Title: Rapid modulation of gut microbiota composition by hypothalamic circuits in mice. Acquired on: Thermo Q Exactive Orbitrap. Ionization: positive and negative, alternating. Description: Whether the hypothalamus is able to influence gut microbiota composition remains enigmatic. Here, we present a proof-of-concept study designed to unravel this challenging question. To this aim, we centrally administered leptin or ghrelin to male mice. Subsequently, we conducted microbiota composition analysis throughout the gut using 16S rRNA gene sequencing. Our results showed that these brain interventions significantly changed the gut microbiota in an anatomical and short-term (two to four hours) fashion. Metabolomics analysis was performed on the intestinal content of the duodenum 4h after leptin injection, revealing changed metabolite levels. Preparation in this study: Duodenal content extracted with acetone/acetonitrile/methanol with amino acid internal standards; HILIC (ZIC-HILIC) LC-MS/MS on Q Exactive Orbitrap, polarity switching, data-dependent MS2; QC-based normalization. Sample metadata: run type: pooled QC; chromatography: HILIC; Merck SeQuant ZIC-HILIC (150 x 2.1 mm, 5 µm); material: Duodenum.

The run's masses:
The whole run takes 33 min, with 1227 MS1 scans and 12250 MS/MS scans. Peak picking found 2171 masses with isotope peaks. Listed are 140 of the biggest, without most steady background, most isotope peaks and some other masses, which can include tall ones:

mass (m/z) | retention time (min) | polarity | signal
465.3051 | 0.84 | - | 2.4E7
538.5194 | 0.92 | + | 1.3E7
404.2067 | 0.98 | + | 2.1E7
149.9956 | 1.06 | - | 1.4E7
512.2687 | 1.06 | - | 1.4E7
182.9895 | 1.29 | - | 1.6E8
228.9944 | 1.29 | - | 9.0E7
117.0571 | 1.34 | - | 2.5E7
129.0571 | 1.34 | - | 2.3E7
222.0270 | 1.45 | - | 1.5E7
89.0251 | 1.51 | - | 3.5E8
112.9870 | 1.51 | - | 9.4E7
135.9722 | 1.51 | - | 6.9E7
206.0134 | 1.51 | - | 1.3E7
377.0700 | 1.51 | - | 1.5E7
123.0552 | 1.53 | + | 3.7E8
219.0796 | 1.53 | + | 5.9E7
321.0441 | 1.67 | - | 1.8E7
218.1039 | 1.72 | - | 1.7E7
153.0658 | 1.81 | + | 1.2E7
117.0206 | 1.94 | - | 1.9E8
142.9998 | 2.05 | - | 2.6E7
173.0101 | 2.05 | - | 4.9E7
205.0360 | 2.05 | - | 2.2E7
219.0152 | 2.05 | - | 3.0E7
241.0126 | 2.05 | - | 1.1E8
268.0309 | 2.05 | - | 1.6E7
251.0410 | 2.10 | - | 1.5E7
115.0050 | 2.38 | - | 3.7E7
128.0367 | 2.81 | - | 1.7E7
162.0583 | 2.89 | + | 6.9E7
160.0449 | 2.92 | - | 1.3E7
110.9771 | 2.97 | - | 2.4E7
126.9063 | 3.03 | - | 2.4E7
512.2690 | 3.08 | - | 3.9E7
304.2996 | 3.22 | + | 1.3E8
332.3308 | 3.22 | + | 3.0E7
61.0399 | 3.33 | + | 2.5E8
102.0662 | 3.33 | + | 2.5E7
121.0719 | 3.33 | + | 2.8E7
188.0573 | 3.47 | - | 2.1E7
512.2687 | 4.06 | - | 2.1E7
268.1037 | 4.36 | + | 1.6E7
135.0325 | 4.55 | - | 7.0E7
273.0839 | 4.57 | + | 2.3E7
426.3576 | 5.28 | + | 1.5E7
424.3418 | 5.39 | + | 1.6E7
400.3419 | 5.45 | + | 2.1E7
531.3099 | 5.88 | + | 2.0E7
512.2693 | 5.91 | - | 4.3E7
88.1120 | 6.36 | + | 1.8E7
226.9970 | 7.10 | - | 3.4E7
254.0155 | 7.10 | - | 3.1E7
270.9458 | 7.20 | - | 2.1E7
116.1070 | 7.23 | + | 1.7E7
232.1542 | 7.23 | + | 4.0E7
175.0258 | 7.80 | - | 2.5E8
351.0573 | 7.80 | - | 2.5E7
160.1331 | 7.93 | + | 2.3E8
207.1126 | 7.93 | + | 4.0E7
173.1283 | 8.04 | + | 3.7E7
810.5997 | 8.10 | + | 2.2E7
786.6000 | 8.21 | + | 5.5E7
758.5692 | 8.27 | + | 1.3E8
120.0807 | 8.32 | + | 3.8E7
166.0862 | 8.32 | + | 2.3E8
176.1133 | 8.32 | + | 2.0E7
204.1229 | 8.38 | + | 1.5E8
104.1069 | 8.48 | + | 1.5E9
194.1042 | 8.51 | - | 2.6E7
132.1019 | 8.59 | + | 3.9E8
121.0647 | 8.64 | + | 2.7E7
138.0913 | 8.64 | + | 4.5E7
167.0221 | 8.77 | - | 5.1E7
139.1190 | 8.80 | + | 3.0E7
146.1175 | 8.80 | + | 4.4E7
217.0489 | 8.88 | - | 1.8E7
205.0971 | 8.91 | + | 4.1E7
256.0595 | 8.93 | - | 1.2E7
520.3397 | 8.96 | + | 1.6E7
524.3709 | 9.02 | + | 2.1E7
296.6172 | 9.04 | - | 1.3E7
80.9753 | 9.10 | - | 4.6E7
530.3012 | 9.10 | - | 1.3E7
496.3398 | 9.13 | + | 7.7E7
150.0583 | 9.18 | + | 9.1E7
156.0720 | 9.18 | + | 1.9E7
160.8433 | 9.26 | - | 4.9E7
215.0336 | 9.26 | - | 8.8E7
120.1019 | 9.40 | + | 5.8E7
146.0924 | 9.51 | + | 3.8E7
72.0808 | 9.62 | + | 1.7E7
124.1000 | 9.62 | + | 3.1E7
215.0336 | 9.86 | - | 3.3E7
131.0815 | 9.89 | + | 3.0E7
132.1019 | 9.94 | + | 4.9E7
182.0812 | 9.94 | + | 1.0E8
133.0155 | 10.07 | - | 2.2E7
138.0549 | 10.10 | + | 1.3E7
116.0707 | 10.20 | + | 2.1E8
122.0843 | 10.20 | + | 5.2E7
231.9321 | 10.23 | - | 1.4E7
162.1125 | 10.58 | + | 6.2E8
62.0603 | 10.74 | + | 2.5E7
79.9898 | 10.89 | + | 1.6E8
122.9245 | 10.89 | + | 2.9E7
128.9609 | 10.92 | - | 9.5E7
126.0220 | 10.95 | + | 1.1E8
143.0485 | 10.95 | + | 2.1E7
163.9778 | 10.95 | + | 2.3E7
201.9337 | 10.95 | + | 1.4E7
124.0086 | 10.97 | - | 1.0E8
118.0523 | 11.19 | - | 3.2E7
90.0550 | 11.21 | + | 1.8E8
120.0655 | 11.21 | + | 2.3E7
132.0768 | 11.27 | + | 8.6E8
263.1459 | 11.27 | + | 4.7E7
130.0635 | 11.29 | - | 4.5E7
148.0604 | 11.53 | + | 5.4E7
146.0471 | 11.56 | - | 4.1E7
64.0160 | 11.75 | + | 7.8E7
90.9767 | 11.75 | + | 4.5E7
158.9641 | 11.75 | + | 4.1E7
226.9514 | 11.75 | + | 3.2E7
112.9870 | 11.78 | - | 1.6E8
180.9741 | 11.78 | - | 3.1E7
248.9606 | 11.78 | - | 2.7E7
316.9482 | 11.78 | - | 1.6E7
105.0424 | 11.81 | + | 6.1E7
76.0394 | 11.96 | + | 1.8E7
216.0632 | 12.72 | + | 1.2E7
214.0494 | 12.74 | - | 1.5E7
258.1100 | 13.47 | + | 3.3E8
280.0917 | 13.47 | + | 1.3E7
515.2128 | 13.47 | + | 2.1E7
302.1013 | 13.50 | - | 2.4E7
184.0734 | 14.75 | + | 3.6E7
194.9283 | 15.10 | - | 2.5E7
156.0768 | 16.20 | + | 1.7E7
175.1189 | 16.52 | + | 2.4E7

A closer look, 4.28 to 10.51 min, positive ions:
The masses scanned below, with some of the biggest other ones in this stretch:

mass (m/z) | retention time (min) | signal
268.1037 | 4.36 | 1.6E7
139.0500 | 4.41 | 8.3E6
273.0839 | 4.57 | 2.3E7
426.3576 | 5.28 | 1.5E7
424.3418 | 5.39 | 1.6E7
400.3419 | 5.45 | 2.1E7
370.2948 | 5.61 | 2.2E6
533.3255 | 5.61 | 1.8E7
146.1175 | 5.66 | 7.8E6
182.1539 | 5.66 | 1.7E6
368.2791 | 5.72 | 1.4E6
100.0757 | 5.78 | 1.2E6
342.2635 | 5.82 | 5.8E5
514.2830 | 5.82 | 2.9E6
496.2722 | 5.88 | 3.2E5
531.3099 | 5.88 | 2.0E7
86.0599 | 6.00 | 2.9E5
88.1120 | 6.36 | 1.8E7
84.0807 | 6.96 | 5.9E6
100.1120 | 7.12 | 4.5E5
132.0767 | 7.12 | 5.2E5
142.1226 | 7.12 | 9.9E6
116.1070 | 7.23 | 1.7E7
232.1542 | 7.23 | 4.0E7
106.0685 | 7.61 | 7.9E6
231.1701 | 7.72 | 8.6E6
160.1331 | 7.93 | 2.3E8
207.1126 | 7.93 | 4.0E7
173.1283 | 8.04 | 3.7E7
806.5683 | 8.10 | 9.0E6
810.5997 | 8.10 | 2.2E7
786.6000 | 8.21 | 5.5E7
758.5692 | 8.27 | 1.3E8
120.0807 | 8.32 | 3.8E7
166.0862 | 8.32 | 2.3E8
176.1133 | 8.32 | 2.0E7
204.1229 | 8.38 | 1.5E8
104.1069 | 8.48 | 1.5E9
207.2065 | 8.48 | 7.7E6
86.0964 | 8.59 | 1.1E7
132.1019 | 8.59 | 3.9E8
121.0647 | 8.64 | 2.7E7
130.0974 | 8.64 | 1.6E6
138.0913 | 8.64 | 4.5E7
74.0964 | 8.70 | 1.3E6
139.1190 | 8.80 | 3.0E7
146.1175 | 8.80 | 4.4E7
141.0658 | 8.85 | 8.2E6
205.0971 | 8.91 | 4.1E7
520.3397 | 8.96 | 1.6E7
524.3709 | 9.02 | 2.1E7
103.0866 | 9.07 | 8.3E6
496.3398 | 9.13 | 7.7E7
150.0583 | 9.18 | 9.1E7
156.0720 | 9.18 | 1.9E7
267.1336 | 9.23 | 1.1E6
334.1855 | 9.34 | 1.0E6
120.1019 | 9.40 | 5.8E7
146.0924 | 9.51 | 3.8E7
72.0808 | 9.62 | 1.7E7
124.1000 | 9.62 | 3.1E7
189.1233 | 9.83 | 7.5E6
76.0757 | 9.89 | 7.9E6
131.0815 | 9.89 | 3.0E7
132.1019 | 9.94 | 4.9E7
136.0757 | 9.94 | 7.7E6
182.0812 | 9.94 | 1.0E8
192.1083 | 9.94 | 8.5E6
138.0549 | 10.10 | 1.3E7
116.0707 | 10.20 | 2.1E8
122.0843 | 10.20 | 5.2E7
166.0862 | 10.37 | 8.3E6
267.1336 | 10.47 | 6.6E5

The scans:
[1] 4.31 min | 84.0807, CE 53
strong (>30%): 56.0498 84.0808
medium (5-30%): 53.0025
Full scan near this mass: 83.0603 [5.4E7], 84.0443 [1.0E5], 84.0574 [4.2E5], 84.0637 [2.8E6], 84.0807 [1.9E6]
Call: Ion formula C5H10N+; adduct and structure open.
Assigned peaks: m/z 84.0808 C5H10N+ (precursor); m/z 56.0498 C3H6N+ (C2H4 lost)
Structure candidates for C5H11NO [M+H-H2O]+, most likely first: 0.20 Isovaleramide, CC(C)CC(N)=O; 0.05 N-Butylformamide, CCCCNC=O; 0.75 none of these

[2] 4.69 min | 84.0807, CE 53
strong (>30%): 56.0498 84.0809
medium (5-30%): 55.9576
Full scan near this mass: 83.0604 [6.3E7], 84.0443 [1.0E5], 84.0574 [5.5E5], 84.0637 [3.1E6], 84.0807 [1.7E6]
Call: Ion formula C5H10N+; adduct and structure open.
Assigned peaks: m/z 84.0809 C5H10N+ (precursor); m/z 56.0498 C3H6N+ (C2H4 lost)
Structure candidates for C5H9N [M+H]+, most likely first: 0.05 Pentanenitrile, CCCCC#N; 0.05 2-Methylbutyronitrile, CCC(C)C#N; 0.90 none of these

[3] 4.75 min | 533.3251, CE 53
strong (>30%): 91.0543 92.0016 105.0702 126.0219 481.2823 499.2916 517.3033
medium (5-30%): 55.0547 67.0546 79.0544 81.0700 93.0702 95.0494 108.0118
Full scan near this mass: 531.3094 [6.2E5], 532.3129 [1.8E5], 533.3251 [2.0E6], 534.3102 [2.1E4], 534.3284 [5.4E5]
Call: Ion formula probably C26H49N2O7S+.
Assigned peaks: m/z 126.0219 C2H8NO3S+; m/z 108.0118 C2H6NO2S+; m/z 105.0702 C8H9+; m/z 95.0494 C6H7O+; m/z 93.0702 C7H9+; m/z 92.0016 C4N2O+•; m/z 91.0543 C7H7+; m/z 81.0700 C6H9+; m/z 79.0544 C6H7+; m/z 67.0546 C5H7+; m/z 55.0547 C4H7+
Structure candidates for C26H45NO7S [M+NH4]+, most likely first: 0.08 taurohyocholic acid, CC(CCC(=O)NCCS(=O)(=O)O)C1CCC2C3C(O)C(O)C4CC(O)CCC4(C)C3CCC12C; 0.05 Taurocholic acid, CC(CCC(=O)NCCS(=O)(=O)O)C1CCC2C3C(O)CC4CC(O)CCC4(C)C3CC(O)C12C; 0.87 none of these

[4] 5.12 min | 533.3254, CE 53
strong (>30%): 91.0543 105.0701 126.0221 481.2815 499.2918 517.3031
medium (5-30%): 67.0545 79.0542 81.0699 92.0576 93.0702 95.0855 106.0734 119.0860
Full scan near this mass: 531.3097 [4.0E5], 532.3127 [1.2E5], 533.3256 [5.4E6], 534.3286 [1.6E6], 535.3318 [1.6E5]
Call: Ion formula probably C26H49N2O7S+.
Assigned peaks: m/z 126.0221 C2H8NO3S+; m/z 119.0860 C9H11+; m/z 105.0701 C8H9+; m/z 95.0855 C7H11+; m/z 93.0702 C7H9+; m/z 91.0543 C7H7+; m/z 81.0699 C6H9+; m/z 79.0542 C6H7+; m/z 67.0545 C5H7+

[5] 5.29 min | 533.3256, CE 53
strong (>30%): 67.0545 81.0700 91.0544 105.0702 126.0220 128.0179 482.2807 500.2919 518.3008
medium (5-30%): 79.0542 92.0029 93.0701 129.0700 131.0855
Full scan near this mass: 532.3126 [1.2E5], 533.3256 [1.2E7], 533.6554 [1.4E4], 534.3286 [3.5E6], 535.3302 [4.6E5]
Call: [M+NH4]+ of C26H45NO7S; a weak lead is Taurocholic acid, CC(CCC(=O)NCCS(=O)(=O)O)C1CCC2C3C(O)CC4CC(O)CCC4(C)C3CC(O)C12C or something close to it.
Assigned peaks: m/z 500.2919 C25H44N2O6S+•; m/z 482.2807 C25H42N2O5S+•; m/z 131.0855 C10H11+; m/z 129.0700 C10H9+; m/z 126.0220 C2H8NO3S+; m/z 105.0702 C8H9+; m/z 93.0701 C7H9+; m/z 91.0544 C7H7+; m/z 81.0700 C6H9+; m/z 79.0542 C6H7+; m/z 67.0545 C5H7+

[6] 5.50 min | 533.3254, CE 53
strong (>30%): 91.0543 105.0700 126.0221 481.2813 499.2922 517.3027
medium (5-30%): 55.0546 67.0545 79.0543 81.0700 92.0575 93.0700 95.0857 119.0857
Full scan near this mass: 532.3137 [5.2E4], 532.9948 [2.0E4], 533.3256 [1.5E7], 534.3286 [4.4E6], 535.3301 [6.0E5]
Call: Ion formula probably C26H49N2O7S+.
Assigned peaks: m/z 126.0221 C2H8NO3S+; m/z 119.0857 C9H11+; m/z 105.0700 C8H9+; m/z 95.0857 C7H11+; m/z 93.0700 C7H9+; m/z 91.0543 C7H7+; m/z 81.0700 C6H9+; m/z 79.0543 C6H7+; m/z 67.0545 C5H7+; m/z 55.0546 C4H7+

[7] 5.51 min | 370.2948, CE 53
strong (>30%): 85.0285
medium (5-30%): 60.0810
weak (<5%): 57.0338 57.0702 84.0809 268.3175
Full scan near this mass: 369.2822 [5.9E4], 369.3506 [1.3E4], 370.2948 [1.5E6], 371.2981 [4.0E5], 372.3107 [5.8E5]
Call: C21H40NO4+; most likely C21H40NO4 as [M]+. No structure assigned.
Assigned peaks: m/z 85.0285 C4H5O2+; m/z 60.0810 C3H10N+; m/z 57.0338 C3H5O+

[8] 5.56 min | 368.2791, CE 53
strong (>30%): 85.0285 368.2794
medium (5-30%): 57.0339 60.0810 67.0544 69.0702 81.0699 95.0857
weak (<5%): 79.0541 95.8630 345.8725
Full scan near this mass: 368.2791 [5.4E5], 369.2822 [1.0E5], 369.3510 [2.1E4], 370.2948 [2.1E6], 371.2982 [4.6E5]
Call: Ion formula C21H38NO4+; adduct and structure open. Class: Fatty Acyls.
Assigned peaks: m/z 368.2794 C21H38NO4+ (precursor); m/z 95.0857 C7H11+; m/z 85.0285 C4H5O2+; m/z 81.0699 C6H9+; m/z 69.0702 C5H9+; m/z 67.0544 C5H7+; m/z 60.0810 C3H10N+; m/z 57.0339 C3H5O+

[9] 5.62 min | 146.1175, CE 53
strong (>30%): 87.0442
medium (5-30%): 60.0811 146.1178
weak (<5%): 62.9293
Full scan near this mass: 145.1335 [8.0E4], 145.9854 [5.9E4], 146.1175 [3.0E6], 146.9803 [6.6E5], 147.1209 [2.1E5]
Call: Ion formula C7H16NO2+; adduct and structure open.
Assigned peaks: m/z 146.1178 C7H16NO2+ (precursor); m/z 87.0442 C4H7O2+ (C3H9N lost); m/z 60.0811 C3H10N+ (C4H6O2 lost)

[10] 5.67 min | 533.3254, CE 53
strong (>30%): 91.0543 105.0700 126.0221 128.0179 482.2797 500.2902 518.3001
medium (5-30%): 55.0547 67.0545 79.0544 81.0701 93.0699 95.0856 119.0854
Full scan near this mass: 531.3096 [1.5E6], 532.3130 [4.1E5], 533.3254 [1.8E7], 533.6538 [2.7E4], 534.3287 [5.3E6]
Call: Ion formula probably C26H49N2O7S+.
Assigned peaks: m/z 126.0221 C2H8NO3S+; m/z 119.0854 C9H11+; m/z 105.0700 C8H9+; m/z 95.0856 C7H11+; m/z 93.0699 C7H9+; m/z 91.0543 C7H7+; m/z 81.0701 C6H9+; m/z 79.0544 C6H7+; m/z 67.0545 C5H7+; m/z 55.0547 C4H7+

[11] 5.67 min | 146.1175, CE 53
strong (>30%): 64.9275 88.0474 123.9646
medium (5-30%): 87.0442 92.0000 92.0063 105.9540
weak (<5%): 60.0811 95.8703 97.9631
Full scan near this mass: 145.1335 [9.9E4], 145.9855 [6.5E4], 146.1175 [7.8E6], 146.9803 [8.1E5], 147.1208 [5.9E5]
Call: Ion formula C7H16NO2+; adduct and structure open. Much of the strong signal is not assigned to this ion.

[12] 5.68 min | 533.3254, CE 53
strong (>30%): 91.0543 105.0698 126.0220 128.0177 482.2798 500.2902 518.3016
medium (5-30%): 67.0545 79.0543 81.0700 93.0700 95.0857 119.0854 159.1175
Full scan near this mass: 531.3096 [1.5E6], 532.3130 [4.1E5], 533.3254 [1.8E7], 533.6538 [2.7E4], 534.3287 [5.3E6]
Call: Ion formula probably C26H49N2O7S+.
Assigned peaks: m/z 518.3016 C25H46N2O7S+•; m/z 159.1175 C12H15+; m/z 126.0220 C2H8NO3S+; m/z 119.0854 C9H11+; m/z 105.0698 C8H9+; m/z 95.0857 C7H11+; m/z 93.0700 C7H9+; m/z 91.0543 C7H7+; m/z 81.0700 C6H9+; m/z 79.0543 C6H7+; m/z 67.0545 C5H7+

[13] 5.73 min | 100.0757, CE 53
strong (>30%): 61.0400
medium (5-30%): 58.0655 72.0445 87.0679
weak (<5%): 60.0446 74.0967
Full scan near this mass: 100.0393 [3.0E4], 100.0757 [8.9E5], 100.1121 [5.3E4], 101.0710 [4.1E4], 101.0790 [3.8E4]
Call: Ion formula C5H10NO+; adduct and structure open. Much of the strong signal is not assigned to this ion.

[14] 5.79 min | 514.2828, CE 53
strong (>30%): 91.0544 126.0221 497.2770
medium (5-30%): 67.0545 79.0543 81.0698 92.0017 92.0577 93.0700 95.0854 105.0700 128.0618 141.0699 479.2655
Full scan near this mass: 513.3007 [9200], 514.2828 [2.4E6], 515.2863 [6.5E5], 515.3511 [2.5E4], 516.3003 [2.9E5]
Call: Ion formula probably C26H44NO7S+. This scan alone may not settle the call.
Assigned peaks: m/z 141.0699 C11H9+; m/z 128.0618 C10H8+•; m/z 126.0221 C2H8NO3S+; m/z 105.0700 C8H9+; m/z 95.0854 C7H11+; m/z 93.0700 C7H9+; m/z 91.0544 C7H7+; m/z 81.0698 C6H9+; m/z 79.0543 C6H7+; m/z 67.0545 C5H7+

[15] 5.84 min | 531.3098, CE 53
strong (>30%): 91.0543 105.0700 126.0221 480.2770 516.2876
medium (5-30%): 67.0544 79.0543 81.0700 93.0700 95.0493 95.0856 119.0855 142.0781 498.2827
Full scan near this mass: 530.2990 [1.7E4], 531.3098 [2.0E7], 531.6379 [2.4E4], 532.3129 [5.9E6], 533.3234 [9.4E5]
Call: Ion formula probably C26H47N2O7S+. This ion alone may not settle the call.
Assigned peaks: m/z 516.2876 C25H44N2O7S+•; m/z 142.0781 C11H10+•; m/z 126.0221 C2H8NO3S+; m/z 119.0855 C9H11+; m/z 105.0700 C8H9+; m/z 95.0856 C7H11+; m/z 95.0493 C6H7O+; m/z 93.0700 C7H9+; m/z 91.0543 C7H7+; m/z 81.0700 C6H9+; m/z 79.0543 C6H7+; m/z 67.0544 C5H7+

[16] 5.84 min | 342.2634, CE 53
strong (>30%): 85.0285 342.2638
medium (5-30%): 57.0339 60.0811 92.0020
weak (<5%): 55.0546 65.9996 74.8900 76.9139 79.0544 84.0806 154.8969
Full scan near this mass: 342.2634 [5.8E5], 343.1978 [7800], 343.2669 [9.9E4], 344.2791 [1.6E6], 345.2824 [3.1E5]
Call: Ion formula C19H36NO4+; adduct and structure open. Class: Fatty Acyls.
Assigned peaks: m/z 342.2638 C19H36NO4+ (precursor); m/z 85.0285 C4H5O2+; m/z 60.0811 C3H10N+; m/z 57.0339 C3H5O+; m/z 55.0546 C4H7+

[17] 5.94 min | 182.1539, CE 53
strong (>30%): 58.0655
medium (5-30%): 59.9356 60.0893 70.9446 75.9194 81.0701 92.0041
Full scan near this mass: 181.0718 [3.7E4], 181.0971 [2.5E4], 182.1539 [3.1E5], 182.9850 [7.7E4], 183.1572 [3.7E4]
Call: Ion formula C11H20NO+; adduct and structure open.
Assigned peaks: m/z 81.0701 C6H9+ (C5H11NO lost); m/z 58.0655 C3H8N+ (C8H12O lost)

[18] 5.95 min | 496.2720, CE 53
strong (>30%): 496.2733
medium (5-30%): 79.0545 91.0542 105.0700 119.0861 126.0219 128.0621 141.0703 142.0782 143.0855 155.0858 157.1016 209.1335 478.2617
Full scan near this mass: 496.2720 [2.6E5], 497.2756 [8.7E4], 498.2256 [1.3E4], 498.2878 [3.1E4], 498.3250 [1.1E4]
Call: Elutes with scan 15, and the two masses fit one molecule, C26H43NO7S, as [M+NH4]+ there and [M+H-H2O]+ here. The ion is then C26H42NO6S+.
Assigned peaks: m/z 496.2733 C26H42NO6S+ (precursor); m/z 478.2617 C26H40NO5S+ (H2O lost); m/z 209.1335 C16H17+; m/z 157.1016 C12H13+; m/z 155.0858 C12H11+; m/z 143.0855 C11H11+; m/z 142.0782 C11H10+•; m/z 141.0703 C11H9+; m/z 128.0621 C10H8+•; m/z 126.0219 C2H8NO3S+; m/z 119.0861 C9H11+; m/z 105.0700 C8H9+; m/z 91.0542 C7H7+; m/z 79.0545 C6H7+

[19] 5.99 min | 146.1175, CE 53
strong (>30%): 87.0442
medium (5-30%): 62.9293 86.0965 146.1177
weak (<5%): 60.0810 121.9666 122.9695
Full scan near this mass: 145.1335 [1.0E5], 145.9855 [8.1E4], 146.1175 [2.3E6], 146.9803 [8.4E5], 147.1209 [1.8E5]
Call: Ion formula C7H16NO2+; adduct and structure open.
Assigned peaks: m/z 146.1177 C7H16NO2+ (precursor); m/z 87.0442 C4H7O2+ (C3H9N lost); m/z 86.0965 C5H12N+ (C2H4O2 lost)
Structure candidates, most likely first: 0.22 Acetylcholine, CC(=O)OCC[N+](C)(C)C as [M]+; 0.07 2-[ethyl(methyl)amino]ethyl acetate, CCN(C)CCOC(C)=O as [M+H]+; 0.71 none of these

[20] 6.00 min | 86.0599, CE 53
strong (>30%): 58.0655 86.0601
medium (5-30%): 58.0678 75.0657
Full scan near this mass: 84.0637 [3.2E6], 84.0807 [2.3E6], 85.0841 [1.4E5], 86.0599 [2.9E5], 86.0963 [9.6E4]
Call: Ion formula C4H8NO+; adduct and structure open.
Assigned peaks: m/z 86.0601 C4H8NO+ (precursor); m/z 58.0655 C3H8N+ (CO lost)
Structure candidates for C4H7NO [M+H]+, most likely first: 0.12 1,3-dimethylaziridin-2-one, CC1C(=O)N1C; 0.04 3-ethylaziridin-2-one, CCC1NC1=O; 0.84 none of these

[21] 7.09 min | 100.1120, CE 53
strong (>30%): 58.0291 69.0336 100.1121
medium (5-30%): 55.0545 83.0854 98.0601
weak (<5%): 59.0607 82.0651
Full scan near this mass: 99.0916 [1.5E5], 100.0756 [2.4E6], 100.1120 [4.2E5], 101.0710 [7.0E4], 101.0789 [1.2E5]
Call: Ion formula C6H14N+; adduct and structure open. The spectrum may be mixed.

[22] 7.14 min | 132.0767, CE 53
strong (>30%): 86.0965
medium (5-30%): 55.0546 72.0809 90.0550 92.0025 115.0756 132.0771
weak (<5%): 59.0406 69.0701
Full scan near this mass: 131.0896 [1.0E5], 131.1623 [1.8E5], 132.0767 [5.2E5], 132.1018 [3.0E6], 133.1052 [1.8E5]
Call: Ion formula C4H10N3O2+; adduct and structure open. Much of the strong signal is not assigned to this ion. The spectrum may be mixed.

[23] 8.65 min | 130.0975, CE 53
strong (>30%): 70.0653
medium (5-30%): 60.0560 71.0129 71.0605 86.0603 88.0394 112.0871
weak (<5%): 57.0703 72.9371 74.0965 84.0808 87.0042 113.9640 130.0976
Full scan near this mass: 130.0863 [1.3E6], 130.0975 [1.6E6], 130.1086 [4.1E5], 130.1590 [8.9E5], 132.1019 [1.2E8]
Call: C5H12N3O+; most likely C5H11N3O as [M+H]+. No structure assigned. The spectrum may be mixed.
Assigned peaks: m/z 130.0976 C5H12N3O+ (precursor); m/z 112.0871 C5H10N3+ (H2O lost); m/z 86.0603 C4H8NO+ (CH4N2 lost); m/z 71.0605 C3H7N2+ (C2H5NO lost); m/z 70.0653 C4H8N+ (CH4N2O lost)
Structure candidates for C5H11N3O [M+H]+, most likely first: 0.29 4-guanidinobutanal, N=C(N)NCCCC=O; 0.15 2-hydroxypyrrolidine-1-carboximidamide, N=C(N)N1CCCC1O; 0.56 none of these

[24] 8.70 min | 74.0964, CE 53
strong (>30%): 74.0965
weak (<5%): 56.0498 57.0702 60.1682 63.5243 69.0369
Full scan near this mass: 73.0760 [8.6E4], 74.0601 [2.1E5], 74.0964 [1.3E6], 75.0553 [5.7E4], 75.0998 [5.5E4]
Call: Ion formula C4H12N+; adduct and structure open.

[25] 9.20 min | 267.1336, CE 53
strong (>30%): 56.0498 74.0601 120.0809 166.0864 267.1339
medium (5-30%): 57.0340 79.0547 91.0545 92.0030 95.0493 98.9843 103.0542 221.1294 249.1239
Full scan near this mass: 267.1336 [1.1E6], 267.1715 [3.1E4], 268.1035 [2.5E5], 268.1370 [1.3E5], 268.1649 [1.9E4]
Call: C13H18N2O4, [M+H]+: H-Thr-Phe-OH or an isomer (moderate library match). CC(O)C(N)C(=O)NC(Cc1ccccc1)C(=O)O. (Carboxylic acids and derivatives).
Assigned peaks: m/z 267.1339 C13H19N2O4+ (precursor); m/z 249.1239 C13H17N2O3+ (H2O lost); m/z 221.1294 C12H17N2O2+ (CH2O2 lost); m/z 166.0864 C9H12NO2+ (C4H7NO2 lost); m/z 120.0809 C8H10N+ (C5H9NO4 lost); m/z 91.0545 C7H7+ (C6H12N2O4 lost); m/z 74.0601 C3H8NO+ (C10H11NO3 lost); m/z 57.0340 C3H5O+; m/z 56.0498 C3H6N+

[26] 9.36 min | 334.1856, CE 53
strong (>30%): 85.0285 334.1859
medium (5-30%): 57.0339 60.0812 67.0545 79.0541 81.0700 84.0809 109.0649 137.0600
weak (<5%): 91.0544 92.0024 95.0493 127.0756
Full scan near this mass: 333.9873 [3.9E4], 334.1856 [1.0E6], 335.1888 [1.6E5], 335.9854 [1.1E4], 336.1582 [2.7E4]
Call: Ion formula C15H28NO7+; adduct and structure open.
Assigned peaks: m/z 334.1859 C15H28NO7+ (precursor); m/z 137.0600 C8H9O2+; m/z 127.0756 C7H11O2+; m/z 109.0649 C7H9O+; m/z 91.0544 C7H7+; m/z 85.0285 C4H5O2+; m/z 84.0809 C5H10N+; m/z 81.0700 C6H9+; m/z 79.0541 C6H7+; m/z 67.0545 C5H7+; m/z 60.0812 C3H10N+; m/z 57.0339 C3H5O+

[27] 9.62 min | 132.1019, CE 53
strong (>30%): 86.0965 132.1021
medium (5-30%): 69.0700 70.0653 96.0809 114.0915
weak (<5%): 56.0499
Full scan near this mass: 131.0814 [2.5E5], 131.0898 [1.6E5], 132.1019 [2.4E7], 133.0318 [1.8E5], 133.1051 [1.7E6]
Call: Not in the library, but it fragments like 2-Amino-4-ethoxy-3-hydroxybutanoic acid (CCOCC(O)C(N)C(=O)O) offset by -31.9898 = -O2. That gives C6H13NO2 ([M+H]+). The scaffold is a hypothesis.
Assigned peaks: m/z 132.1021 C6H14NO2+ (precursor); m/z 114.0915 C6H12NO+ (H2O lost); m/z 96.0809 C6H10N+ (2 H2O lost); m/z 86.0965 C5H12N+ (CH2O2 lost); m/z 70.0653 C4H8N+ (C2H6O2 lost); m/z 69.0700 C5H9+ (CH5NO2 lost); m/z 56.0499 C3H6N+ (C3H8O2 lost)

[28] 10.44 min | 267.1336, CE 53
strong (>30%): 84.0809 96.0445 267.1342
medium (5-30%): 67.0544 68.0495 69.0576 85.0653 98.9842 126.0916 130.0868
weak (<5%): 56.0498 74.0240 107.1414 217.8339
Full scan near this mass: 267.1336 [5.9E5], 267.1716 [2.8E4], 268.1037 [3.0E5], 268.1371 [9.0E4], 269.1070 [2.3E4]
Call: Ion formula C13H19N2O4+; adduct and structure open. Class: Carboxylic acids and derivatives.
Assigned peaks: m/z 267.1342 C13H19N2O4+ (precursor); m/z 130.0868 C6H12NO2+ (C7H7NO2 lost); m/z 126.0916 C7H12NO+ (C6H7NO3 lost); m/z 96.0445 C5H6NO+ (C8H13NO3 lost); m/z 85.0653 C5H9O+ (C8H10N2O3 lost); m/z 84.0809 C5H10N+ (C8H9NO4 lost); m/z 74.0240 C2H4NO2+ (C11H15NO2 lost); m/z 68.0495 C4H6N+ (C9H13NO4 lost); m/z 67.0544 C5H7+; m/z 56.0498 C3H6N+
Structure candidates for C13H18N2O4 [M+H]+, most likely first: 0.12 CC(=O)NC(CCCCn1ccc(=O)cc1)C(=O)O (in silico); 0.03 CC(=O)NC(CCCC[n+]1cccc(O)c1)C(=O)[O-] (in silico); 0.85 none of these

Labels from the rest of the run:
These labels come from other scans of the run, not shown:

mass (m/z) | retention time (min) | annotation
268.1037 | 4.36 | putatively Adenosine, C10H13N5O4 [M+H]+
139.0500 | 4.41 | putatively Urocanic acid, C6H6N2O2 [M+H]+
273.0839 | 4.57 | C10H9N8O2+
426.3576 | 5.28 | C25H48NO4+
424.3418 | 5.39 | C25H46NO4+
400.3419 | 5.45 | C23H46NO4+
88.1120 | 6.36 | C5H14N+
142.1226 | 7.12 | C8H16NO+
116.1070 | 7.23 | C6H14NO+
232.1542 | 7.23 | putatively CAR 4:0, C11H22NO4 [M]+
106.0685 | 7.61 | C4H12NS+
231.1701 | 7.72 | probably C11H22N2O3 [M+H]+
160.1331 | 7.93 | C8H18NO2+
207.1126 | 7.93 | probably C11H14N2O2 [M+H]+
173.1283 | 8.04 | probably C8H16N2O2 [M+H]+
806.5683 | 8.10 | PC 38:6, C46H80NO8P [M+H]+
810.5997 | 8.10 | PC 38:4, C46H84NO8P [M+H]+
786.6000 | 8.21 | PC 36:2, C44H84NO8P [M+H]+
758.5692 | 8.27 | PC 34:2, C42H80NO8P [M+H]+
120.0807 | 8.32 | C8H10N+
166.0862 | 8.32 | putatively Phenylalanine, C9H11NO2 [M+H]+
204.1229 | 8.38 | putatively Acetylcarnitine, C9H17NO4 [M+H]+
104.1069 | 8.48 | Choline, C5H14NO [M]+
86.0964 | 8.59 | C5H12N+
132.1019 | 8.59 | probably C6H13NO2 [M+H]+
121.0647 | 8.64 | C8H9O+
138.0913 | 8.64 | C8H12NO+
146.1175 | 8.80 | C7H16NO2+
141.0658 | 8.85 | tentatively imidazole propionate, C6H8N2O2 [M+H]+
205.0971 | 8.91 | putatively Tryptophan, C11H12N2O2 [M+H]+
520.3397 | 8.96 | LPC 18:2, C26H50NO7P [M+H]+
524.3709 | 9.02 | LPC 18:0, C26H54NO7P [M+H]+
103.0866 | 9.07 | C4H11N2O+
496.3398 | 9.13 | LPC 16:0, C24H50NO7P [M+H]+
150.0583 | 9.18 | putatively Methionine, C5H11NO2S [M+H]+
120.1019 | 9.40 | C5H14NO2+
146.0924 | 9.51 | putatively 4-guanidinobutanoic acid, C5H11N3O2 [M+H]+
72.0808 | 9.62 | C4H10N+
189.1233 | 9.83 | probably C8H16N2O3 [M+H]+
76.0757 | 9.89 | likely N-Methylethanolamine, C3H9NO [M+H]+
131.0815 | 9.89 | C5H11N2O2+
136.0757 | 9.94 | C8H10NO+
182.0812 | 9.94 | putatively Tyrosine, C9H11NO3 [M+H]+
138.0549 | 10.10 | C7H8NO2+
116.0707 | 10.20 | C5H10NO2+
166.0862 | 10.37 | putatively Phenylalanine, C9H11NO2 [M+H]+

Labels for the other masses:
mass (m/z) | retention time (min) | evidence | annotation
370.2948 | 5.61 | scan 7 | probably C21H40NO4 [M]+
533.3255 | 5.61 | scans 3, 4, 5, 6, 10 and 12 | tentatively Taurocholic acid or an isomer, C26H45NO7S [M+NH4]+
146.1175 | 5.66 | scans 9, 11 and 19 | C7H16NO2+
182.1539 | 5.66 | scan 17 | C11H20NO+
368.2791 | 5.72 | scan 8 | C21H38NO4+
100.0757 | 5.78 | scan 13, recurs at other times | probably C5H10NO+ (the spectrum may be mixed) (perhaps background, or a peak's tail)
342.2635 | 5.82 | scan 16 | C19H36NO4+
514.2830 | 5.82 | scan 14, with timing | probably [M+H]+ of the molecule that gives 531.3099 (tentatively C26H43NO7S)
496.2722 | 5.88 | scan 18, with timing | probably [M+H-H2O]+ of the molecule that gives 531.3099 (tentatively C26H43NO7S)
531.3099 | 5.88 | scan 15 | tentatively C26H47N2O7S+, which with 514.2830 and 496.2722 fits [M+NH4]+ of C26H43NO7S
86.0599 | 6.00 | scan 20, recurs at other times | C4H8NO+ (perhaps background, or a peak's tail)
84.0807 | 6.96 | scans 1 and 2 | C5H10N+
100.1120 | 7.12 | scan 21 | probably C6H14N+ (the spectrum may be mixed)
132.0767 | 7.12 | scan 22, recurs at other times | probably C4H10N3O2+ (the spectrum may be mixed) (perhaps background, or a peak's tail)
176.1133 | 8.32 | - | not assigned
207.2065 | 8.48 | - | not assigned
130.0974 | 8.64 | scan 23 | probably C5H11N3O [M+H]+ (the spectrum may be mixed)
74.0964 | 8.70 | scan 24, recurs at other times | probably C4H12N+ (perhaps background, or a peak's tail)
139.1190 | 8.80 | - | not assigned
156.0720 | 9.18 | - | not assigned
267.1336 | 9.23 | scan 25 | tentatively H-Thr-Phe-OH or an isomer, C13H18N2O4 [M+H]+
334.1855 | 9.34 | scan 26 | C15H28NO7+
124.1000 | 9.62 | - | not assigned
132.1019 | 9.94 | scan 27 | probably C6H13NO2 [M+H]+
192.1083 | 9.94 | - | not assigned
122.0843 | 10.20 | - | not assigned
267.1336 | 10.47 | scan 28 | C13H19N2O4+

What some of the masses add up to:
- At 5.88 min, 3 masses probably come from one molecule, C26H43NO7S: 531.3099 [M+NH4]+, 514.2830 [M+H]+ and 496.2722 [M+H-H2O]+.